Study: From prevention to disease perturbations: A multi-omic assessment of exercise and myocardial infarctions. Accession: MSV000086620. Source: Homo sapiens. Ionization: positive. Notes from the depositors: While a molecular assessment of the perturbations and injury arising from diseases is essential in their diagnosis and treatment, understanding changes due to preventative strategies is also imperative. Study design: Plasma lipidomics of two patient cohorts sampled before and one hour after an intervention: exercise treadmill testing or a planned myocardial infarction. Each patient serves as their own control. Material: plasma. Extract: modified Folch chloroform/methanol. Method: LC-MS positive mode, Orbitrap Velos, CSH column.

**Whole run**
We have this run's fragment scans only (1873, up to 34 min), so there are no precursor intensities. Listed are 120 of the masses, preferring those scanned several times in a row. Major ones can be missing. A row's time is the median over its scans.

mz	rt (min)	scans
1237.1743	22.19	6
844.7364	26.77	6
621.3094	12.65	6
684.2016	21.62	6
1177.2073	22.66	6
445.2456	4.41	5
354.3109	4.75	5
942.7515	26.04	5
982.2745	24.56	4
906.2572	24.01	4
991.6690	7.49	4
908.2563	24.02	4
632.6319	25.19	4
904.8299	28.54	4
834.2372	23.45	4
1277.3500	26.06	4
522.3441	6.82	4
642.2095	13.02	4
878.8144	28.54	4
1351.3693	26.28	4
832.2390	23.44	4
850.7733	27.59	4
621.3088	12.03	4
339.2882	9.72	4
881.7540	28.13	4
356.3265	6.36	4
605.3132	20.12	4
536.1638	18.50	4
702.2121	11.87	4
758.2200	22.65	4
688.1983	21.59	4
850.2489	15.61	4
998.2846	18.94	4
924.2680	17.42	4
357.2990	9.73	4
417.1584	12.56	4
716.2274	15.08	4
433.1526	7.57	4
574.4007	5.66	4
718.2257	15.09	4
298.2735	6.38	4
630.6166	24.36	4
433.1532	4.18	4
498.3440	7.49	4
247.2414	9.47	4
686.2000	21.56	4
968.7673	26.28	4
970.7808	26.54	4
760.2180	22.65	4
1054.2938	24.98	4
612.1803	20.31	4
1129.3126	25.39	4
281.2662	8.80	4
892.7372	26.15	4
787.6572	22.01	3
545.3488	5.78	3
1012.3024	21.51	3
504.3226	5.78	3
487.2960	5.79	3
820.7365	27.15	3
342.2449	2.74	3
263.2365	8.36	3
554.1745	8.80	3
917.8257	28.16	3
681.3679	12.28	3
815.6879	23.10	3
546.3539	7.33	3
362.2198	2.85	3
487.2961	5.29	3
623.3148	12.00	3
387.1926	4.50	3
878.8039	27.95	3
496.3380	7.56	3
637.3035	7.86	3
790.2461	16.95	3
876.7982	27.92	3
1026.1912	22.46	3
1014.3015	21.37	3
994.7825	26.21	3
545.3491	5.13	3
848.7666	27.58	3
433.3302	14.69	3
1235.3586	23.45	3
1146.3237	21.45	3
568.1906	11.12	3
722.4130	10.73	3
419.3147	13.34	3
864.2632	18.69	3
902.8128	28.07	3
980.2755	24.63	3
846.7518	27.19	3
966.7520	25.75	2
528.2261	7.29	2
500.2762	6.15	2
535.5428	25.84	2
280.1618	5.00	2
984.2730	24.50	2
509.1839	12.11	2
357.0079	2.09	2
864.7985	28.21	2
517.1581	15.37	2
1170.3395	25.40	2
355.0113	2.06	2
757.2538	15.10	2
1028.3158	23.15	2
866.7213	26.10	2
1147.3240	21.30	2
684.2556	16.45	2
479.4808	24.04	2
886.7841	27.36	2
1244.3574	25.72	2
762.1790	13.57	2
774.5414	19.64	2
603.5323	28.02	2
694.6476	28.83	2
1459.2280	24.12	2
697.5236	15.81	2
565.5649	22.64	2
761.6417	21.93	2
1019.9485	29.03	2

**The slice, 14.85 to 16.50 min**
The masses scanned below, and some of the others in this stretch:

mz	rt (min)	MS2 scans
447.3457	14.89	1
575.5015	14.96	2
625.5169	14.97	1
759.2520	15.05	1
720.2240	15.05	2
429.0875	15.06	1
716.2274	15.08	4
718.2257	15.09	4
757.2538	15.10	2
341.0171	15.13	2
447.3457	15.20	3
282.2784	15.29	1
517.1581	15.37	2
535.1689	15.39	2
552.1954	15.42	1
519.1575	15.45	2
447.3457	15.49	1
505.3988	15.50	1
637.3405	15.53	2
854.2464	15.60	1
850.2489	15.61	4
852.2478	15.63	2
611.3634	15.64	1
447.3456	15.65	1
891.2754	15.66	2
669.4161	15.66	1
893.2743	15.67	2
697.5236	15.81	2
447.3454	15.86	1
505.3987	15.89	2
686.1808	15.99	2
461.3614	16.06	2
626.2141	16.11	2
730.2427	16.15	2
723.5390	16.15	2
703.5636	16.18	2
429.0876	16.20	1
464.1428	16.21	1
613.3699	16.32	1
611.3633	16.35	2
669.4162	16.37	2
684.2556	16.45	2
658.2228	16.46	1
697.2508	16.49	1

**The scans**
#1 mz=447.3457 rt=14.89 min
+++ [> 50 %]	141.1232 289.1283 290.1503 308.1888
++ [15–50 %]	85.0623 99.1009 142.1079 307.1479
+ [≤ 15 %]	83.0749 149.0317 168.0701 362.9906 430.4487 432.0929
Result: Composition C28H47O4+; not identified further. A better scan would help confirm this. Much of the strong signal is not assigned to this ion.

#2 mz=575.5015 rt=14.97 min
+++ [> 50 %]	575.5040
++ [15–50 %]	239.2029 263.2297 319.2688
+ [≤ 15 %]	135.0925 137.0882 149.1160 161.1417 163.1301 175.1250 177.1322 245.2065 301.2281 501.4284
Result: Composition C37H67O4+; not identified further. A better scan would help confirm this.

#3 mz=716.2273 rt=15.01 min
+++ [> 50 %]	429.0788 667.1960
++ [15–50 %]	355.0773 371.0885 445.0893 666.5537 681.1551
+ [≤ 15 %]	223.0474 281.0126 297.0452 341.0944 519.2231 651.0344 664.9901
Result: Reads as siloxane background ion. A better scan would help confirm this.

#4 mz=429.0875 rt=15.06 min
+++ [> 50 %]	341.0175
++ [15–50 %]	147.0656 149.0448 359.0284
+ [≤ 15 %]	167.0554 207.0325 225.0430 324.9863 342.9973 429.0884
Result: Reads as siloxane background ion.

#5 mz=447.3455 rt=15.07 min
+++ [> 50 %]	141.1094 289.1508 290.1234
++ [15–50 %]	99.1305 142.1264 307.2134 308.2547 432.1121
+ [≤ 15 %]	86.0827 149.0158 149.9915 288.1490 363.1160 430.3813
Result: Tentative composition C28H47O4+. A better scan would help confirm this. Much of the strong signal is not assigned to this ion.

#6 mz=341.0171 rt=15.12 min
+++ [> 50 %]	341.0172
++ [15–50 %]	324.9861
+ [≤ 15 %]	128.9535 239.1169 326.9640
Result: Reads as inorganic or metal-containing ion.

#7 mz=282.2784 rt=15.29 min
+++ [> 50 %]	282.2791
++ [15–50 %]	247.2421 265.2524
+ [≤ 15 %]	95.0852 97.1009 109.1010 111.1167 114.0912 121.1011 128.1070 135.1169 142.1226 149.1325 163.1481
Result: A weak lead: FA 18:1 amide, C18H35NO, [M+H]+.
Assigned peaks:
  m/z 282.2791 precursor
  m/z 265.2524 C18H33O+ loss of NH3
  m/z 247.2421 C18H31+ loss of H2O + NH3
  m/z 149.1325 C11H17+
  m/z 142.1226 C8H16NO+
  m/z 135.1169 C10H15+
  m/z 128.1070 C7H14NO+
  m/z 121.1011 C9H13+
  m/z 114.0912 C6H12NO+
  m/z 111.1167 C8H15+
  m/z 109.1010 C8H13+
  m/z 97.1009 C7H13+
  m/z 95.0852 C7H11+

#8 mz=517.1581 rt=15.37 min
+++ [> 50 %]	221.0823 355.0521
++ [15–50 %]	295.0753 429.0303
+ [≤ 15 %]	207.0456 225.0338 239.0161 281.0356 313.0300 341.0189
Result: Reads as siloxane background ion. A better scan would help confirm this.

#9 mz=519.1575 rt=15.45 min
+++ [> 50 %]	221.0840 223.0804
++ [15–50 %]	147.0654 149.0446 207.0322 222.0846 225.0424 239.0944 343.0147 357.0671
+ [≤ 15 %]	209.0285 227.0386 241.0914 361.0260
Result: Reads as siloxane background ion.

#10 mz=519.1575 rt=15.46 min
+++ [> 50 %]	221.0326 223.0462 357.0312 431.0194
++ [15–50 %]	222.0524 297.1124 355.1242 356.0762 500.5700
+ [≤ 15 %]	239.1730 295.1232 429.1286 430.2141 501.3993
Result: Reads as siloxane background ion. A better scan would help confirm this.

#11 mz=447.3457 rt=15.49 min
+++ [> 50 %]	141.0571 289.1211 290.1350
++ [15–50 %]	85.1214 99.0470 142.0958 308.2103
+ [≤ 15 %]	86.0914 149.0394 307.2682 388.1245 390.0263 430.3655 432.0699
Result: Tentative composition C28H47O4+. A better scan would help confirm this. Much of the strong signal is not assigned to this ion.

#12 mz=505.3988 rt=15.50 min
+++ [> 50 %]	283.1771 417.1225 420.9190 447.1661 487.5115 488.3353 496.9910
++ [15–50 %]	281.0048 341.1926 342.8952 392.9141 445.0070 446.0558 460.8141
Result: Reads as siloxane background ion. A better scan would help confirm this.

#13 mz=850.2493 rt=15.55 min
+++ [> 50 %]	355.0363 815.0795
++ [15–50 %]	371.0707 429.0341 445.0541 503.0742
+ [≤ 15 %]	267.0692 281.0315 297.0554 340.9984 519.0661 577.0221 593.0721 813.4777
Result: Reads as siloxane background ion. A better scan would help confirm this.

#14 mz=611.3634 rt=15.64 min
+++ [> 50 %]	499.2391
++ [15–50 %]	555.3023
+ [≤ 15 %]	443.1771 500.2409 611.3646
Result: Tentative composition C40H52O3P+. Class: Benzene and substituted derivatives.
Assigned peaks:
  m/z 611.3646 precursor
  m/z 555.3023 C36H44O3P+ loss of C4H8
  m/z 499.2391 C32H36O3P+
  m/z 443.1771 C28H28O3P+
Possible structures for C40H51O3P [M+H]+ (probability):
  CC(C)(C)c1ccc(OP(Oc2ccc(-c3ccccc3)cc2)Oc2ccc(C(C)(C)C)cc2C(C)(C)C)c(C(C)(C)C)c1 (in silico), p=0.10
  something else, p=0.90

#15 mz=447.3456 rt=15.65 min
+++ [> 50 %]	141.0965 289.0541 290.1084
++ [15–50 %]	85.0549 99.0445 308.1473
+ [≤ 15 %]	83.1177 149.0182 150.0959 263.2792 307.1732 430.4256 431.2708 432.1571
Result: Tentative composition C28H47O4+. A better scan would help confirm this. Much of the strong signal is not assigned to this ion.

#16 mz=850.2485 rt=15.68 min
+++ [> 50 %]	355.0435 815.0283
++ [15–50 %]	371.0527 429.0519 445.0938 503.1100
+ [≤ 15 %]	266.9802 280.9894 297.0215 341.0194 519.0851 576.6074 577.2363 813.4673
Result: Reads as siloxane background ion. A better scan would help confirm this.

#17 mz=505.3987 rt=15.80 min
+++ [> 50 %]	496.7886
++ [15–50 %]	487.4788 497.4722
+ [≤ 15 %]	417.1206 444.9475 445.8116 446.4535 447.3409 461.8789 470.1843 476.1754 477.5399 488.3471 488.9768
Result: Reads as siloxane background ion. A better scan would help confirm this.

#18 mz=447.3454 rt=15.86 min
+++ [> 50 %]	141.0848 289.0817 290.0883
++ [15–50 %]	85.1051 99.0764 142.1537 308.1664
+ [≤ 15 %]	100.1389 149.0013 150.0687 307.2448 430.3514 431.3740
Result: Tentative composition C28H47O4+. Much of the strong signal is not assigned to this ion.

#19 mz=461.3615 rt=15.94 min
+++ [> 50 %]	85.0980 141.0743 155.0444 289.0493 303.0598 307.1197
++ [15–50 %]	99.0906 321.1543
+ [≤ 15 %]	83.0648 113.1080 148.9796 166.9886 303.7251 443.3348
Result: Composition C29H49O4+; not identified further. A better scan would help confirm this. Much of the strong signal is not assigned to this ion.

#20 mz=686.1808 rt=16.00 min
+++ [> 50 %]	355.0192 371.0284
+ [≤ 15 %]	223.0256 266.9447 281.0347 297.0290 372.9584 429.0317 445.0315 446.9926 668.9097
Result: Reads as siloxane background ion. A better scan would help confirm this.

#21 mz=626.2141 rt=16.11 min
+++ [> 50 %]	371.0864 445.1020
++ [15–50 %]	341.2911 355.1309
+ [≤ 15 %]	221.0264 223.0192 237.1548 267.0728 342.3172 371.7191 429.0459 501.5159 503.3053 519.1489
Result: Reads as siloxane background ion. A better scan would help confirm this.

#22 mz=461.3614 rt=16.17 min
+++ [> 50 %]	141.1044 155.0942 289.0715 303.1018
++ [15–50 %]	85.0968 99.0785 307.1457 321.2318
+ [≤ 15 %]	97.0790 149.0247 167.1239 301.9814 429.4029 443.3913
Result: Composition C29H49O4+; not identified further. A better scan would help confirm this. Much of the strong signal is not assigned to this ion.

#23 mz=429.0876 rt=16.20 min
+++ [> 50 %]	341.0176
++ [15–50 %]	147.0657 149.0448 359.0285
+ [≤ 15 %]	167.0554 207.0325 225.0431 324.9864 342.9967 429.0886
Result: Reads as siloxane background ion.

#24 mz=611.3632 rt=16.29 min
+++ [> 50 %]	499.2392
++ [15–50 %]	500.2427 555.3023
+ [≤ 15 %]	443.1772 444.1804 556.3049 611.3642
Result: Tentative composition C40H52O3P+.
Assigned peaks:
  m/z 611.3642 precursor
  m/z 555.3023 C36H44O3P+ loss of C4H8
  m/z 499.2392 C32H36O3P+
  m/z 443.1772 C28H28O3P+
Possible structures for C40H51O3P [M+H]+ (probability):
  CC(C)(C)c1ccc(OP(Oc2ccc(-c3ccccc3)cc2)Oc2ccc(C(C)(C)C)cc2C(C)(C)C)c(C(C)(C)C)c1 (in silico), p=0.10
  something else, p=0.90

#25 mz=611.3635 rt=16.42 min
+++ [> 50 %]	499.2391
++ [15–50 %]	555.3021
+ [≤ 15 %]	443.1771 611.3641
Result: Tentative composition C40H52O3P+.
Assigned peaks:
  m/z 611.3641 precursor
  m/z 555.3021 C36H44O3P+ loss of C4H8
  m/z 499.2391 C32H36O3P+
  m/z 443.1771 C28H28O3P+
Possible structures for C40H51O3P [M+H]+ (probability):
  CC(C)(C)c1ccc(OP(Oc2ccc(-c3ccccc3)cc2)Oc2ccc(C(C)(C)C)cc2C(C)(C)C)c(C(C)(C)C)c1 (in silico), p=0.10
  something else, p=0.90

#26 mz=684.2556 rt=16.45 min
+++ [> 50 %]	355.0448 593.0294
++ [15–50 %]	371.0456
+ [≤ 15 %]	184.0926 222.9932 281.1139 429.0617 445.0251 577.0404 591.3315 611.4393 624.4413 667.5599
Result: Reads as siloxane background ion. A better scan would help confirm this.

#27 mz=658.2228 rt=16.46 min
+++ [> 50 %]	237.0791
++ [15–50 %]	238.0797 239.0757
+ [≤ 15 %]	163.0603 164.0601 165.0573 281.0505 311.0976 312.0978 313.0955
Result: Candidate ion formulas, none certain: C31H36N3O13+, score 0.14.

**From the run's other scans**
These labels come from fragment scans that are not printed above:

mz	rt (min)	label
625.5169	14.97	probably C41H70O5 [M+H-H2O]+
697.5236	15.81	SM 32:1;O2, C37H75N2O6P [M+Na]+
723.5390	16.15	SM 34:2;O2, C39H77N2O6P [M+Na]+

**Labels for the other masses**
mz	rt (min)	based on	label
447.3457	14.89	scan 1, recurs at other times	probably C28H47O4+ (the spectrum may be mixed) (perhaps background, or a peak's tail)
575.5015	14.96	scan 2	probably C37H67O4+
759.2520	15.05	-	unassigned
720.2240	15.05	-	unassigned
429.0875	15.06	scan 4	probably a siloxane background ion
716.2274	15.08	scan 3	probably a siloxane background ion
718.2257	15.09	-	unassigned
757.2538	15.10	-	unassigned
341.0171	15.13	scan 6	probably an inorganic or metal-containing ion
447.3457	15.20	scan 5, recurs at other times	tentatively C28H47O4+ (the spectrum may be mixed) (perhaps background, or a peak's tail)
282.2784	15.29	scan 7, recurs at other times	tentatively FA 18:1 amide, C18H35NO [M+H]+, usually a lab contaminant (perhaps background, or a peak's tail)
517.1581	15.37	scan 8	probably a siloxane background ion
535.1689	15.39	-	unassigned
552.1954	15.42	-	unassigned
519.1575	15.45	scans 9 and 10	probably a siloxane background ion
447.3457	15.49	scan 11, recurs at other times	tentatively C28H47O4+ (the spectrum may be mixed) (perhaps background, or a peak's tail)
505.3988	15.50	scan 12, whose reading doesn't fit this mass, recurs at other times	unassigned (perhaps background, or a peak's tail)
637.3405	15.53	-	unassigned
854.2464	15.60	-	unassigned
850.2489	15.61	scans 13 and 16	probably a siloxane background ion
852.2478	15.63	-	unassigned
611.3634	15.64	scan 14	tentatively C40H52O3P+
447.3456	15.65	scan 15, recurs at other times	tentatively C28H47O4+ (the spectrum may be mixed) (perhaps background, or a peak's tail)
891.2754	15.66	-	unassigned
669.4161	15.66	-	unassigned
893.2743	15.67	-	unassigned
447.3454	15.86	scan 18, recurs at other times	tentatively C28H47O4+ (the spectrum may be mixed) (perhaps background, or a peak's tail)
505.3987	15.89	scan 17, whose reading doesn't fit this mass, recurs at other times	unassigned (perhaps background, or a peak's tail)
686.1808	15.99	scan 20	probably a siloxane background ion
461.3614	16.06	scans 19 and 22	probably C29H49O4+ (the spectrum may be mixed)
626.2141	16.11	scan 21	probably a siloxane background ion
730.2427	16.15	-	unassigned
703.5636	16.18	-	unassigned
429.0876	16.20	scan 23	probably a siloxane background ion
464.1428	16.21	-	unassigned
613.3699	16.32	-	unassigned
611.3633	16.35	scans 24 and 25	tentatively C40H52O3P+
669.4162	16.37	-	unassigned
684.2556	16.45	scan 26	probably a siloxane background ion
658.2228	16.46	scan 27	unassigned
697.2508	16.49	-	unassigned